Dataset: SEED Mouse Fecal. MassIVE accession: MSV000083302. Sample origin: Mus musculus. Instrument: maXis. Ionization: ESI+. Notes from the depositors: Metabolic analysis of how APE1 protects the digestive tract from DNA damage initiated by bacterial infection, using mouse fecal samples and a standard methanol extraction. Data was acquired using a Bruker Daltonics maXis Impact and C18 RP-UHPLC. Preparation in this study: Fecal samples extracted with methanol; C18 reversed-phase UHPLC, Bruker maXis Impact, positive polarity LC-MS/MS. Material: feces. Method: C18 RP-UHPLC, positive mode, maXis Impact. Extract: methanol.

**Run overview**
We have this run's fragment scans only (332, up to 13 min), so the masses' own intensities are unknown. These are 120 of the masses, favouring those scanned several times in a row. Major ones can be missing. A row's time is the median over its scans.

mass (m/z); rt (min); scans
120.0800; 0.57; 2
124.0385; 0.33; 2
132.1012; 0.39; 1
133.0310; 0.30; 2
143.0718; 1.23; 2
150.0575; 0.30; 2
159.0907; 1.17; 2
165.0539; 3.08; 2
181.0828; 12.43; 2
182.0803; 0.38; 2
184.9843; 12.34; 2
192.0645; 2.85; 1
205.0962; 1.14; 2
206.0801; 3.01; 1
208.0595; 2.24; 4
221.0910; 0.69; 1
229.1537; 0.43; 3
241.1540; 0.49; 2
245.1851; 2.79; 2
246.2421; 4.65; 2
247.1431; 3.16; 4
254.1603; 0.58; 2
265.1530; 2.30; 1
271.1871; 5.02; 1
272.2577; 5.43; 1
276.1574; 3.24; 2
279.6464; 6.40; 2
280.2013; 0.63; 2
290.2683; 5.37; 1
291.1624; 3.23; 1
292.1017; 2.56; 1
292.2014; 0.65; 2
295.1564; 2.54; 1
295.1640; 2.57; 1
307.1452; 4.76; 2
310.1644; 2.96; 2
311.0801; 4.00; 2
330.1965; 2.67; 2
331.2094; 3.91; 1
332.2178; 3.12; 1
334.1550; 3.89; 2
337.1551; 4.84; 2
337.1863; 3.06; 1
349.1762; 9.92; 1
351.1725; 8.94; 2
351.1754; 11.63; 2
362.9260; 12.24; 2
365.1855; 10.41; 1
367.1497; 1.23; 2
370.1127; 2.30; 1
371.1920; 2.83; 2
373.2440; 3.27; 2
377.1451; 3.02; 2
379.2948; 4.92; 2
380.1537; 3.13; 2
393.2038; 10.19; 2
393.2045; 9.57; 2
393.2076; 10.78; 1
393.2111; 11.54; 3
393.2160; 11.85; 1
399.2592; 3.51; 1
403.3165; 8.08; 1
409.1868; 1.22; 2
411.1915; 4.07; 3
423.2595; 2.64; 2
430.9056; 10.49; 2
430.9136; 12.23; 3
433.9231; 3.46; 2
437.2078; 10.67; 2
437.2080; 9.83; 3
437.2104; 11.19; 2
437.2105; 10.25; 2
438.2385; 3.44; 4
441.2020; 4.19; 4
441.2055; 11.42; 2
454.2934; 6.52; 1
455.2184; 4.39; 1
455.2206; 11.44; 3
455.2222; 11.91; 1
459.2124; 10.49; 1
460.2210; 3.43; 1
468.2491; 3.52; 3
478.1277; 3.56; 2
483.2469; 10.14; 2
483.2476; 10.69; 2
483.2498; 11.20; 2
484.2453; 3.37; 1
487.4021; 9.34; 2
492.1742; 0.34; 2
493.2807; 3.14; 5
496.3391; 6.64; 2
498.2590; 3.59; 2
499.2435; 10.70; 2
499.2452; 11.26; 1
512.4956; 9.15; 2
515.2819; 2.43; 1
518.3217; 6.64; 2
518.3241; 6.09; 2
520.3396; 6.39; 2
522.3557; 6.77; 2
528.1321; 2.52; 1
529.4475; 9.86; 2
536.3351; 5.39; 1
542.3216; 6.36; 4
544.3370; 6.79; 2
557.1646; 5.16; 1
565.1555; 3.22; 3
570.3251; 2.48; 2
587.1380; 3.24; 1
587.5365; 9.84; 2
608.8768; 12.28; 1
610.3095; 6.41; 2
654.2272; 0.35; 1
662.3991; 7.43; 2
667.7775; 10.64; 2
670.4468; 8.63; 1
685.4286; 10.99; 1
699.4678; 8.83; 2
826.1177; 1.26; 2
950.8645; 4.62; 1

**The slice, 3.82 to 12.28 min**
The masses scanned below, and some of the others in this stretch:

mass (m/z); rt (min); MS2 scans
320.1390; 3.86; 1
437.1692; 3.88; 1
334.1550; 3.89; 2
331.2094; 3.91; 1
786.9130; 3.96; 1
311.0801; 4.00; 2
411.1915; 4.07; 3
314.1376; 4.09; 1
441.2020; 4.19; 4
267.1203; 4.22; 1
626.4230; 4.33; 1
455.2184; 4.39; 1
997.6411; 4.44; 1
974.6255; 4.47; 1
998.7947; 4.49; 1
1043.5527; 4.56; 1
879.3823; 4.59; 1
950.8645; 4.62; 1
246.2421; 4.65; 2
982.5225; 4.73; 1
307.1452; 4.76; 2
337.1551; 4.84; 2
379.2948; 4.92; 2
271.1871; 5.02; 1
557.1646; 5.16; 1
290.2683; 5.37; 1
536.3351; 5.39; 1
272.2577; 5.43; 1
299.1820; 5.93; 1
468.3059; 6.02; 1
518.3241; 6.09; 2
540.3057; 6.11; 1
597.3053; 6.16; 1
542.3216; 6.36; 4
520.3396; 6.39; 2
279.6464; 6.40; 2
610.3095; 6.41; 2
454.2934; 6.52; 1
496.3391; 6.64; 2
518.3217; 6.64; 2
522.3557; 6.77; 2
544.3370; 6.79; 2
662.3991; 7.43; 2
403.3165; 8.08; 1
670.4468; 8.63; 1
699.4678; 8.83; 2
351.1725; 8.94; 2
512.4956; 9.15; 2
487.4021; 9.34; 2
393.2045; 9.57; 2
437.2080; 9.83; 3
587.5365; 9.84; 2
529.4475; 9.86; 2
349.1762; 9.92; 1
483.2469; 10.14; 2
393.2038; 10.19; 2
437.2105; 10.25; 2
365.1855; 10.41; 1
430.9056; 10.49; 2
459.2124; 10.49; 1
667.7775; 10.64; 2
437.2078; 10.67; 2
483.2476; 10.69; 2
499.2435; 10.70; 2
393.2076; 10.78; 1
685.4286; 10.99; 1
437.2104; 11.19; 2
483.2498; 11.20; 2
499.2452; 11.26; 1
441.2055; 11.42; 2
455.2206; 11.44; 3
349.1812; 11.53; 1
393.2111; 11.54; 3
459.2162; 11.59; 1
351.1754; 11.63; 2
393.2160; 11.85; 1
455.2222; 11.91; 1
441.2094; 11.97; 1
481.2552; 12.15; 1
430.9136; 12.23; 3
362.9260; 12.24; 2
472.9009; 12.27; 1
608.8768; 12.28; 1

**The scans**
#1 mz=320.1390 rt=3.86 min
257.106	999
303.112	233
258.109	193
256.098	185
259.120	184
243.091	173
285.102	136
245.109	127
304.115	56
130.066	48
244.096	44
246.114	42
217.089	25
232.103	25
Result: C19H18N3O2+; most likely C19H17N3O2 as [M+H]+. No structure assigned. Confidence 0.85.
Possible structures for C19H17N3O2 [M+H]+ (probability):
- 2-amino-3-[2-(1H-indol-3-yl)-1H-indol-3-yl]propanoic acid, NC(Cc1c(-c2c[nH]c3ccccc23)[nH]c2ccccc12)C(=O)O, p=18%
- other, p=82%
Peak formulas, by exact mass:
- 303.112: C19H15N2O2+
- 285.102: C19H13N2O+
- 259.120: C18H15N2+
- 257.106: C18H13N2+
- 243.091: C17H11N2+
- 130.066: C9H8N+

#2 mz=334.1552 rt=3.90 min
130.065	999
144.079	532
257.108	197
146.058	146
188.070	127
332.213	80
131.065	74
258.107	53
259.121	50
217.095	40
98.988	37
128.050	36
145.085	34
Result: Tentatively O=C(O)C(Cc1c[nH]c2ccccc12)NCc1c[nH]c2ccccc12 (C20H19N3O2, [M+H]+). Confidence 0.65. Class: Indoles and derivatives.
Possible structures for C20H19N3O2 [M+H]+ (probability):
- O=C(O)C(Cc1c[nH]c2ccccc12)NCc1c[nH]c2ccccc12, p=65%
- other, p=35%
Peak formulas, by exact mass:
- 259.121: C18H15N2+
- 257.108: C18H13N2+
- 217.095: C12H13N2O2+
- 188.070: C11H10NO2+
- 146.058: C9H8NO+
- 144.079: C10H10N+
- 130.065: C9H8N+

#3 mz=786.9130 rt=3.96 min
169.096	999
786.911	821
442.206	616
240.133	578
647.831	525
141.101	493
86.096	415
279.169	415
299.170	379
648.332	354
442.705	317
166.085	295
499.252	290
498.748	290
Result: By mass alone: 86.096 C5H12N+. Often a marker: 86.096 (leucine or isoleucine immonium); isomers are possible.

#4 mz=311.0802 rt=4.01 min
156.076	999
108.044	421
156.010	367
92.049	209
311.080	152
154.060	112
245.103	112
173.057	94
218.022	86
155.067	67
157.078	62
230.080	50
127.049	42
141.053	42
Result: [M+H]+ of C12H14N4O4S, probably Sulfadimethoxine, COc1cc(NS(=O)(=O)c2ccc(N)cc2)nc(OC)n1. Confidence 0.79. Class: Benzene and substituted derivatives.
Possible structures for C12H14N4O4S [M+H]+ (probability):
- Sulfadimethoxine, COc1cc(NS(=O)(=O)c2ccc(N)cc2)nc(OC)n1, p=79%
- sulphamoprine, COc1cc(OC)nc(NS(=O)(=O)c2ccc(N)cc2)n1, p=9%
- Sulfadoxine, COc1ncnc(NS(=O)(=O)c2ccc(N)cc2)c1OC, p=5%
- other, p=7%
Peak formulas, by exact mass:
- 311.080: C12H15N4O4S+ (precursor)
- 245.103: C12H13N4O2+
- 218.022: C6H8N3O4S+ (piece *S(=O)(=O)Nc1cc(OC)nc(OC)n1)
- 156.076: C6H10N3O2+ (piece *Nc1cc(OC)nc(OC)n1)
- 156.010: C6H6NO2S+ (piece *S(=O)(=O)c1ccc(N)cc1)
- 154.060: C6H8N3O2+ (piece *Nc1cc(OC)nc(OC)n1)
- 127.049: C5H7N2O2+
- 108.044: C6H6NO+
- 92.049: C6H6N+ (piece *c1ccc(N)cc1)

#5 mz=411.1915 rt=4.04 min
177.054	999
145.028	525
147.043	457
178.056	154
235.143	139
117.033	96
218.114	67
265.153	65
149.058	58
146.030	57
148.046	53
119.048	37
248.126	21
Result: [M+H]+ of C23H26N2O5, probably COc1cc(C=CC(=O)NCCCCNC(=O)C=Cc2ccc(O)cc2)ccc1O. Confidence 0.73. Class: Cinnamic acids and derivatives.
Possible structures for C23H26N2O5 [M+H]+ (probability):
- COc1cc(C=CC(=O)NCCCCNC(=O)C=Cc2ccc(O)cc2)ccc1O, p=73%
- Coumaroyl feruloylputrescine, COc1cc(C=CC(=O)N(CCCCN)C(=O)C=Cc2ccc(O)cc2)ccc1O, p=4%
- other, p=23%
Peak formulas, by exact mass:
- 265.153: C14H21N2O3+
- 235.143: C13H19N2O2+ (piece *NCCCCNC(=O)C=Cc1ccc(O)cc1)
- 177.054: C10H9O3+ feruloyl acylium
- 149.058: C9H9O2+
- 147.043: C9H7O2+ coumaroyl acylium
- 145.028: C9H5O2+
- 117.033: C8H5O+

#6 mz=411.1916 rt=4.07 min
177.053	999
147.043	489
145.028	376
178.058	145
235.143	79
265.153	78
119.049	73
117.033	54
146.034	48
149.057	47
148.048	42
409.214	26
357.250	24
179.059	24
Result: [M+H]+ of C23H26N2O5, probably COc1cc(C=CC(=O)NCCCCNC(=O)C=Cc2ccc(O)cc2)ccc1O. Confidence 0.72. Class: Cinnamic acids and derivatives.
Possible structures for C23H26N2O5 [M+H]+ (probability):
- COc1cc(C=CC(=O)NCCCCNC(=O)C=Cc2ccc(O)cc2)ccc1O, p=72%
- Coumaroyl feruloylputrescine, COc1cc(C=CC(=O)N(CCCCN)C(=O)C=Cc2ccc(O)cc2)ccc1O, p=4%
- other, p=24%
Peak formulas, by exact mass:
- 265.153: C14H21N2O3+
- 235.143: C13H19N2O2+ (piece *NCCCCNC(=O)C=Cc1ccc(O)cc1)
- 177.053: C10H9O3+ feruloyl acylium
- 147.043: C9H7O2+ coumaroyl acylium
- 145.028: C9H5O2+
- 119.049: C8H7O+ (piece *C=Cc1ccc(O)cc1)
- 117.033: C8H5O+

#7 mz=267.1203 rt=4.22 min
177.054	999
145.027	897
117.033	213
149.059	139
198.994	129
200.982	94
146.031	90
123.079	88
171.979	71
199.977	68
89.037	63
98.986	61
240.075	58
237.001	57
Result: Formula candidates: C14H19O5+, score 0.26.

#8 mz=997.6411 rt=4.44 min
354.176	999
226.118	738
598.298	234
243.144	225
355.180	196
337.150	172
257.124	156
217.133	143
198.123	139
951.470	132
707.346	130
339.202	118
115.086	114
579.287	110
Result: By mass alone: 115.086 C5H11N2O+.

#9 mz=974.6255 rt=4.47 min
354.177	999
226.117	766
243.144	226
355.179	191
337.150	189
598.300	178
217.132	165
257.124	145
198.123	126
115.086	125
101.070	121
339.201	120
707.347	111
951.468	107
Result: By mass alone: 115.086 C5H11N2O+, 101.070 C4H9N2O+.

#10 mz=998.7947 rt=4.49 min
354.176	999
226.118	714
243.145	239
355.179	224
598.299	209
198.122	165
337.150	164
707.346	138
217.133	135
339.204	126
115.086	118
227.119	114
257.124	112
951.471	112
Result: By mass alone: 115.086 C5H11N2O+.

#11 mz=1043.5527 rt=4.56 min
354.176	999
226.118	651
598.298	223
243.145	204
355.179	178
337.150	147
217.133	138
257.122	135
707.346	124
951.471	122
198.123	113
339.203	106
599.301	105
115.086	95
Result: By mass alone: 115.086 C5H11N2O+.

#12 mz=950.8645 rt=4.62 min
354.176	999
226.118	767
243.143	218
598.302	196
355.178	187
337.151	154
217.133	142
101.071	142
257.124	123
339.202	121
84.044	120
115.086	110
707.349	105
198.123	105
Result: By mass alone: 115.086 C5H11N2O+, 101.071 C4H9N2O+, 84.044 C4H6NO+.

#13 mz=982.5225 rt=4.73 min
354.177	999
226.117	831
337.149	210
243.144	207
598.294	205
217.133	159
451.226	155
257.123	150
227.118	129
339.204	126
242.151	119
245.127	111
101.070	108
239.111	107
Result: By mass alone: 101.070 C4H9N2O+.

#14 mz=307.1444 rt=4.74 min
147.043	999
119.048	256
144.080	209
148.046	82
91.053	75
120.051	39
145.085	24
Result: Tentatively O=C(C=Cc1ccc(O)cc1)NCCc1c[nH]c2ccccc12 (C19H18N2O2, [M+H]+). Confidence 0.57. Class: Indoles and derivatives.
Possible structures for C19H18N2O2 [M+H]+ (probability):
- O=C(C=Cc1ccc(O)cc1)NCCc1c[nH]c2ccccc12, p=57%
- O=C(C=Cc1ccc(O)cc1)NCCc1cc2ccccc2[nH]1, p=3%
- other, p=40%
Peak formulas, by exact mass:
- 147.043: C9H7O2+
- 144.080: C10H10N+
- 119.048: C8H7O+
- 91.053: C7H7+

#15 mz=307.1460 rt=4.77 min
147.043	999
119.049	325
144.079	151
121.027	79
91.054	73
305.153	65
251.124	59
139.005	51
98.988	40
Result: Tentatively O=C(C=Cc1ccc(O)cc1)NCCc1c[nH]c2ccccc12 (C19H18N2O2, [M+H]+). Confidence 0.55. Class: Indoles and derivatives.
Possible structures for C19H18N2O2 [M+H]+ (probability):
- O=C(C=Cc1ccc(O)cc1)NCCc1c[nH]c2ccccc12, p=55%
- O=C(C=Cc1ccc(O)cc1)NCCc1cc2ccccc2[nH]1, p=3%
- other, p=42%
Peak formulas, by exact mass:
- 147.043: C9H7O2+
- 144.079: C10H10N+
- 121.027: C7H5O2+
- 119.049: C8H7O+
- 91.054: C7H7+

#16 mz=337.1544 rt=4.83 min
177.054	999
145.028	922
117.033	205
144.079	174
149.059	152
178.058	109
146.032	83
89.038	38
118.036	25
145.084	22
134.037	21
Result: [M+H]+ of C20H20N2O3, probably COc1cc(C=CC(=O)NCCc2c[nH]c3ccccc23)ccc1O. Confidence 0.74.
Possible structures for C20H20N2O3 [M+H]+ (probability):
- COc1cc(C=CC(=O)NCCc2c[nH]c3ccccc23)ccc1O, p=74%
- other, p=26%
Peak formulas, by exact mass:
- 177.054: C10H9O3+ feruloyl acylium
- 149.059: C9H9O2+ (piece *C=Cc1ccc(O)c(OC)c1)
- 145.028: C9H5O2+
- 144.079: C10H10N+ (piece *CCc1c[nH]c2ccccc12)
- 117.033: C8H5O+

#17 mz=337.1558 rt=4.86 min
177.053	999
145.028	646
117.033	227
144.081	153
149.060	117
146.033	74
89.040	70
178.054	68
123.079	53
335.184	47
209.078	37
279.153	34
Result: [M+H]+ of C20H20N2O3, probably COc1cc(C=CC(=O)NCCc2c[nH]c3ccccc23)ccc1O. Confidence 0.74.
Possible structures for C20H20N2O3 [M+H]+ (probability):
- COc1cc(C=CC(=O)NCCc2c[nH]c3ccccc23)ccc1O, p=74%
- other, p=26%
Peak formulas, by exact mass:
- 177.053: C10H9O3+ feruloyl acylium
- 149.060: C9H9O2+ (piece *C=Cc1ccc(O)c(OC)c1)
- 145.028: C9H5O2+
- 144.081: C10H10N+ (piece *CCc1c[nH]c2ccccc12)
- 123.079: C8H11O+
- 117.033: C8H5O+

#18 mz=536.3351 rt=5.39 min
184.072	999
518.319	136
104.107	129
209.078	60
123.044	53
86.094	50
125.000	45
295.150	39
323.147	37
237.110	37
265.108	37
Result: Tentatively the lipid LPC 18:2;O (C26H50NO8P, [M+H]+). Confidence 0.92.
Peak formulas, by exact mass:
- 518.319: C26H49NO7P+
- 209.078: C11H13O4+
- 184.072: C5H15NO4P+
- 125.000: C2H6O4P+
- 123.044: C7H7O2+
- 104.107: C5H14NO+
- 86.094: C5H12N+

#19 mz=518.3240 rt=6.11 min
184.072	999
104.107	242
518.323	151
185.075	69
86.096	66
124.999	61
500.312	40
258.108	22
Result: Level 3: LPC 18:3 | C26H48NO7P | [M+H]+.
Peak formulas, by exact mass:
- 518.323: C26H49NO7P+ (precursor)
- 184.072: C5H15NO4P+
- 124.999: C2H6O4P+
- 104.107: C5H14NO+
- 86.096: C5H12N+

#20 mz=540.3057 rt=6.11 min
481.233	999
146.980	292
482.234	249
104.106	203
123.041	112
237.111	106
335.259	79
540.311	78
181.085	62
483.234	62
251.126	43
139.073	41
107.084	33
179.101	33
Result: Comes out with scan 19, and the two masses fit one molecule, C26H48NO7P, as [M+H]+ there and [M+Na]+ here. That would make the ion C26H48NNaO7P+.
Peak formulas, by exact mass:
- 481.233: C23H39NaO7P+
- 181.085: C10H13O3+
- 146.980: C2H5NaO4P+
- 123.041: C5H8NaO2+
- 104.106: C5H14NO+

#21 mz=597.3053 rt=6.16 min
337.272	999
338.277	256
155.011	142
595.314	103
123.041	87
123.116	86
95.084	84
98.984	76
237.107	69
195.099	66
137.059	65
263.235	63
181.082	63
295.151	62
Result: Tentatively the lipid LPI 18:2 (C27H49O12P, [M+H]+). Confidence 0.56.
Peak formulas, by exact mass:
- 337.272: C21H37O3+
- 295.151: C16H23O5+
- 263.235: C18H31O+
- 195.099: C11H15O3+
- 137.059: C8H9O2+
- 123.116: C9H15+
- 98.984: H4O4P+
- 95.084: C7H11+

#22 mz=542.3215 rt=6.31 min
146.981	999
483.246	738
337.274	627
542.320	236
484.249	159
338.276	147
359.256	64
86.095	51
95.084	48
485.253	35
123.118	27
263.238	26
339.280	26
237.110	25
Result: C26H50NNaO7P+; most likely C26H50NO7P as [M+Na]+. No structure assigned. Confidence 0.99.
Peak formulas, by exact mass:
- 542.320: C26H50NNaO7P+ (precursor)
- 483.246: C23H41NaO7P+
- 337.274: C21H37O3+
- 146.981: C2H5NaO4P+
- 86.095: C5H12N+

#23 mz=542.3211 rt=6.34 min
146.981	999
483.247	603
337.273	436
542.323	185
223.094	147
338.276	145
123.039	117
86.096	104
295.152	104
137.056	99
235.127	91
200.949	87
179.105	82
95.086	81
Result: C26H50NNaO7P+; most likely C26H50NO7P as [M+Na]+. No structure assigned. Confidence 0.94. Class: Glycerophospholipids.
Peak formulas, by exact mass:
- 542.323: C26H50NNaO7P+ (precursor)
- 483.247: C23H41NaO7P+
- 235.127: C12H20NaO3+
- 146.981: C2H5NaO4P+
- 137.056: C6H10NaO2+
- 123.039: C5H8NaO2+
- 95.086: C7H11+
- 86.096: C5H12N+

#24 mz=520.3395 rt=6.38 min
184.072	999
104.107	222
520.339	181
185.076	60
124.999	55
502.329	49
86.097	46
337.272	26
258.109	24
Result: Comes out with scan 22, and together they fit one molecule, C26H50NO7P, as [M+Na]+ there and [M+H]+ here. Fragments are those of a lysophosphatidylcholine. Mass fits LPC 18:2, C26H50NO7P, as [M+H]+. The chain is known only by its carbons and double bonds.
Peak formulas, by exact mass:
- 520.339: C26H51NO7P+ (precursor)
- 502.329: C26H49NO6P+
- 184.072: C5H15NO4P+
- 124.999: C2H6O4P+
- 104.107: C5H14NO+
- 86.097: C5H12N+

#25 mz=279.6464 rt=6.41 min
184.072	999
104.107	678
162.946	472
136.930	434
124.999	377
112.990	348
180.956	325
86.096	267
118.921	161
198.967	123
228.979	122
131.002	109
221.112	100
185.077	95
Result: No confident match or formula.

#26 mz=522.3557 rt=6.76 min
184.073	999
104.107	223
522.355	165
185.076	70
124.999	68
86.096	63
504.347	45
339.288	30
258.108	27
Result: lysophosphatidylcholine; LPC 18:1; C26H52NO7P; [M+H]+.
Peak formulas, by exact mass:
- 522.355: C26H53NO7P+ (precursor)
- 504.347: C26H51NO6P+
- 184.073: C5H15NO4P+
- 124.999: C2H6O4P+
- 104.107: C5H14NO+
- 86.096: C5H12N+

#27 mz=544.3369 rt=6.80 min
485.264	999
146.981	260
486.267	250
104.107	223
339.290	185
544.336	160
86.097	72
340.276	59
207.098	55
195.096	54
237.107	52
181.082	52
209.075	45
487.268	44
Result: Appears at about the same time as scan 26, and together they fit one molecule, C26H52NO7P, as [M+H]+ there and [M+Na]+ here. That would make the ion C26H52NNaO7P+.
Peak formulas, by exact mass:
- 544.336: C26H52NNaO7P+ (precursor)
- 485.264: C23H43NaO7P+
- 237.107: C11H18NaO4+
- 209.075: C9H14NaO4+
- 207.098: C10H16NaO3+
- 195.096: C9H16NaO3+
- 181.082: C8H14NaO3+
- 146.981: C2H5NaO4P+
- 104.107: C5H14NO+
- 86.097: C5H12N+

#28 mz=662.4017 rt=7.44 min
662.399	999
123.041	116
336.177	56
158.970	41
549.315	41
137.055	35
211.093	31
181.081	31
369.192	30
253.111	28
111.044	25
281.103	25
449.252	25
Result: Tentatively Enniatin B, CC(C)C1OC(=O)C(C(C)C)N(C)C(=O)C(C(C)C)OC(=O)C(C(C)C)N(C)C(=O)C(C(C)C)OC(=O)C(C(C)C)N(C)C1=O or a related isomer (C33H57N3O9, [M+Na]+). Confidence 0.56.
Possible structures for C33H57N3O9 [M+Na]+ (probability):
- Enniatin B, CC(C)C1OC(=O)C(C(C)C)N(C)C(=O)C(C(C)C)OC(=O)C(C(C)C)N(C)C(=O)C(C(C)C)OC(=O)C(C(C)C)N(C)C1=O, p=34%
- other, p=66%
Peak formulas, by exact mass:
- 662.399: C33H57N3NaO9+ (precursor)
- 369.192: C19H29O7+
- 123.041: C5H8NaO2+
- 111.044: C6H7O2+

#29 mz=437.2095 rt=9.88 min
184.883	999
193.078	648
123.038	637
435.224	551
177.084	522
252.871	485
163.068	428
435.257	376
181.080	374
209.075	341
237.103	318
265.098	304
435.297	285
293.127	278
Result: Not annotated.

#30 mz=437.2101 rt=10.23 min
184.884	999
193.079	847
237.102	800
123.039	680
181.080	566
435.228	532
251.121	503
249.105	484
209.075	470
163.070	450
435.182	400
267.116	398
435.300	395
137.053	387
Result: No annotation.

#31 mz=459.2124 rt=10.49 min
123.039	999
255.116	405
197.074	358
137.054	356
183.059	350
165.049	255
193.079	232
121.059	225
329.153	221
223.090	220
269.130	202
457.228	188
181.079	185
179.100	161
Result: Formula candidates: C24H31N2O7+, score 0.09.

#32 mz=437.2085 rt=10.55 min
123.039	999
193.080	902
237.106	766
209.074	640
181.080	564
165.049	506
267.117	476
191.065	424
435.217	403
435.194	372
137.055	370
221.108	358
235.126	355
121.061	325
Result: Formula candidates: C22H33N2O5S+, score 0.09.

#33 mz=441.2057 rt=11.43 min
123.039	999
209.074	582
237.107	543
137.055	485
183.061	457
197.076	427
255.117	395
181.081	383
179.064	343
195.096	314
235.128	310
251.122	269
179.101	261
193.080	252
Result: Ion formula C20H34NaO9+; adduct and structure open. A better scan would help confirm this. Some main peaks are unassigned, so the spectrum may be mixed.

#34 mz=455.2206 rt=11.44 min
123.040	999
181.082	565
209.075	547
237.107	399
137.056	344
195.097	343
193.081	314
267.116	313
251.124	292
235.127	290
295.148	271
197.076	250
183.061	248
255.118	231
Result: Ion formula probably C21H36NaO9+. A better scan would help confirm this. Confidence 0.61.
Peak formulas, by exact mass:
- 295.148: C14H24NaO5+
- 267.116: C12H20NaO5+
- 255.118: C11H20NaO5+
- 237.107: C11H18NaO4+
- 235.127: C12H20NaO3+
- 197.076: C8H14NaO4+
- 195.097: C9H16NaO3+
- 193.081: C9H14NaO3+
- 183.061: C7H12NaO4+
- 181.082: C8H14NaO3+
- 137.056: C6H10NaO2+
- 123.040: C5H8NaO2+

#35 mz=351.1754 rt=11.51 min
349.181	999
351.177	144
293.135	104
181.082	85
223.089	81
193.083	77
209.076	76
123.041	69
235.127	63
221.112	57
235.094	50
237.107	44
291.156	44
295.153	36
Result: Ion formula probably C17H28NaO6+. This spectrum alone may not be enough to confirm it. Some main peaks are unassigned, so the spectrum may be mixed.

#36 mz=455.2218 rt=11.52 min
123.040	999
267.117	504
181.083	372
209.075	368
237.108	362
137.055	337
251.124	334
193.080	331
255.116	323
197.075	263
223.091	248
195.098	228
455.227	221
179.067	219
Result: C21H36NaO9+; most likely C21H36O9 as [M+Na]+. No structure assigned. A better scan would help confirm this. Confidence 0.76.
Peak formulas, by exact mass:
- 455.227: C21H36NaO9+ (precursor)
- 267.117: C12H20NaO5+
- 237.108: C11H18NaO4+
- 223.091: C10H16NaO4+
- 209.075: C9H14NaO4+
- 195.098: C9H16NaO3+
- 193.080: C9H14NaO3+
- 181.083: C8H14NaO3+
- 179.067: C8H12NaO3+
- 137.055: C6H10NaO2+
- 123.040: C5H8NaO2+

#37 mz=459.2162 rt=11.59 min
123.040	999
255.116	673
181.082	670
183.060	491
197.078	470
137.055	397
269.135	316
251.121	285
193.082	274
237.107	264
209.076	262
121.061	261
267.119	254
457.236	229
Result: Ion formula probably C20H36NaO10+. This ion alone may not settle the call. Confidence 0.69.
Peak formulas, by exact mass:
- 267.119: C12H20NaO5+
- 255.116: C11H20NaO5+
- 237.107: C11H18NaO4+
- 209.076: C9H14NaO4+
- 197.078: C8H14NaO4+
- 193.082: C9H14NaO3+
- 183.060: C7H12NaO4+
- 181.082: C8H14NaO3+
- 137.055: C6H10NaO2+
- 123.040: C5H8NaO2+
- 121.061: C6H10NaO+

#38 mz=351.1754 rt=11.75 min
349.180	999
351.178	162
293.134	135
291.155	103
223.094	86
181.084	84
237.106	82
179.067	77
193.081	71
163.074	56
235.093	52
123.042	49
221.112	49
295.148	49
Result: Ion formula probably C17H28NaO6+. This spectrum alone may not be enough to confirm it. Some main peaks are unassigned, so the spectrum may be mixed.

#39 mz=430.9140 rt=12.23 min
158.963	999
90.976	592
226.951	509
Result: Reads as salt cluster ion. Confidence 0.80.

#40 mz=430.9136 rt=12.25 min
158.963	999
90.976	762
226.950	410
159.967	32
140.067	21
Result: Reads as salt cluster ion. Confidence 0.80.

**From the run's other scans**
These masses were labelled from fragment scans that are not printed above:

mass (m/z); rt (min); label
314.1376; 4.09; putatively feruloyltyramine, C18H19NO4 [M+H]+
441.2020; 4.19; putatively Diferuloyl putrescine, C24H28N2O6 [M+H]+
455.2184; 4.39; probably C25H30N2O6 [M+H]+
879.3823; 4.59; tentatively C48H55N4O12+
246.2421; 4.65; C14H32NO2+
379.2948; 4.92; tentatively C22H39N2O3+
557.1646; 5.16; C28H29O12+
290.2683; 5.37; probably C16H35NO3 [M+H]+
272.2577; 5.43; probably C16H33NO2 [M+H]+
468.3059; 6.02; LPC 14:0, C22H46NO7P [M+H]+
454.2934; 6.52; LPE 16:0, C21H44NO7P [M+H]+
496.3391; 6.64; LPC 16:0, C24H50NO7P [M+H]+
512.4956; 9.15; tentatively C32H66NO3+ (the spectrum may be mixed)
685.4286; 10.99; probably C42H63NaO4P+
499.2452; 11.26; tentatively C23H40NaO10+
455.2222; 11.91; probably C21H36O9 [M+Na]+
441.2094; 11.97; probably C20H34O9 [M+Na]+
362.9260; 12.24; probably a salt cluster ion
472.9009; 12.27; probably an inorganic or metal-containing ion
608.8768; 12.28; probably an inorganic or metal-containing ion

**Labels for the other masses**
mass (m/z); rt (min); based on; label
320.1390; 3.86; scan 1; probably C19H17N3O2 [M+H]+
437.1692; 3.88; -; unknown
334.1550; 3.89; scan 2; tentatively O=C(O)C(Cc1c[nH]c2ccccc12)NCc1c[nH]c2ccccc12, C20H19N3O2 [M+H]+
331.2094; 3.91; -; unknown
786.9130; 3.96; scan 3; unknown
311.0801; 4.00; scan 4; likely Sulfadimethoxine, C12H14N4O4S [M+H]+, often an added standard
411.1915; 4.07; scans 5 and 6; likely COc1cc(C=CC(=O)NCCCCNC(=O)C=Cc2ccc(O)cc2)ccc1O, C23H26N2O5 [M+H]+
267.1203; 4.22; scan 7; unknown
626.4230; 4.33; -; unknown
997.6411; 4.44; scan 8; unknown
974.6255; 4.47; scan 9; unknown
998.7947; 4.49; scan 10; unknown
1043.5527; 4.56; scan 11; unknown
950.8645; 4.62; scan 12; unknown
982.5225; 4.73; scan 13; unknown
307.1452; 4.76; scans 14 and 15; tentatively O=C(C=Cc1ccc(O)cc1)NCCc1c[nH]c2ccccc12, C19H18N2O2 [M+H]+
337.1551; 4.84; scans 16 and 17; likely COc1cc(C=CC(=O)NCCc2c[nH]c3ccccc23)ccc1O, C20H20N2O3 [M+H]+
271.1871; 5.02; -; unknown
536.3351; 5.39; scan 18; tentatively LPC 18:2;O, C26H50NO8P [M+H]+
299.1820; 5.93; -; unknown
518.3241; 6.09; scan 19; LPC 18:3, C26H48NO7P [M+H]+
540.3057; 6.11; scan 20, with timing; probably [M+Na]+ of the molecule that gives 518.3241 (LPC 18:3)
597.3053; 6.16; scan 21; tentatively LPI 18:2, C27H49O12P [M+H]+
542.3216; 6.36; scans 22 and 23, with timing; probably [M+Na]+ of the molecule that gives 520.3396 (LPC 18:2)
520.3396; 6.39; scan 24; LPC 18:2, C26H50NO7P [M+H]+
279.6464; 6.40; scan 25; unknown
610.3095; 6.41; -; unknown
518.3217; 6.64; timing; probably [M+Na]+ of the molecule that gives 496.3391 (LPC 16:0)
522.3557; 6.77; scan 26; LPC 18:1, C26H52NO7P [M+H]+
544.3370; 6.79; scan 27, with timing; probably [M+Na]+ of the molecule that gives 522.3557 (LPC 18:1)
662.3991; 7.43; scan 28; tentatively Enniatin B or an isomer, C33H57N3O9 [M+Na]+
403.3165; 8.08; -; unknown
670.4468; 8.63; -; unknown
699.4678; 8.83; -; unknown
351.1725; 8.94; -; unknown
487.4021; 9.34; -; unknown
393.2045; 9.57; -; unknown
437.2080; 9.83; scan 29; unknown
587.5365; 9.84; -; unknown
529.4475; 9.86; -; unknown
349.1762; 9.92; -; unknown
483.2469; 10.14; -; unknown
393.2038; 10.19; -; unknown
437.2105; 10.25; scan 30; unknown
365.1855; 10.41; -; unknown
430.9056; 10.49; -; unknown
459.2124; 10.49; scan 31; unknown
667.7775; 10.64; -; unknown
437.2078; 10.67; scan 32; unknown
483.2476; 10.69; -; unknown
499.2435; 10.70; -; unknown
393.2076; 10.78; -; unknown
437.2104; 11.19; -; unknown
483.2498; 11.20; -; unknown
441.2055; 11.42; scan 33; probably C20H34NaO9+ (the spectrum may be mixed)
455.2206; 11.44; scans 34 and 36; probably C21H36O9 [M+Na]+
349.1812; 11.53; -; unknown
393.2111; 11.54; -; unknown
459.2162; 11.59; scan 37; tentatively C20H36NaO10+
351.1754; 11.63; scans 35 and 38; tentatively C17H28NaO6+ (the spectrum may be mixed)
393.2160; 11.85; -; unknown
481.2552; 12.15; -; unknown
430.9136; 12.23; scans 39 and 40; probably a salt cluster ion

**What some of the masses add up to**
- At 6.09 min, 2 masses probably come from one molecule, LPC 18:3 (C26H48NO7P): 518.3241 [M+H]+ and 540.3057 [M+Na]+.
- At 6.39 min, 2 masses probably come from one molecule, LPC 18:2 (C26H50NO7P): 520.3396 [M+H]+ and 542.3216 [M+Na]+.
- At 6.64 min, 2 masses probably come from one molecule, LPC 16:0 (C24H50NO7P): 496.3391 [M+H]+ and 518.3217 [M+Na]+.
- At 6.77 min, 2 masses probably come from one molecule, LPC 18:1 (C26H52NO7P): 522.3557 [M+H]+ and 544.3370 [M+Na]+.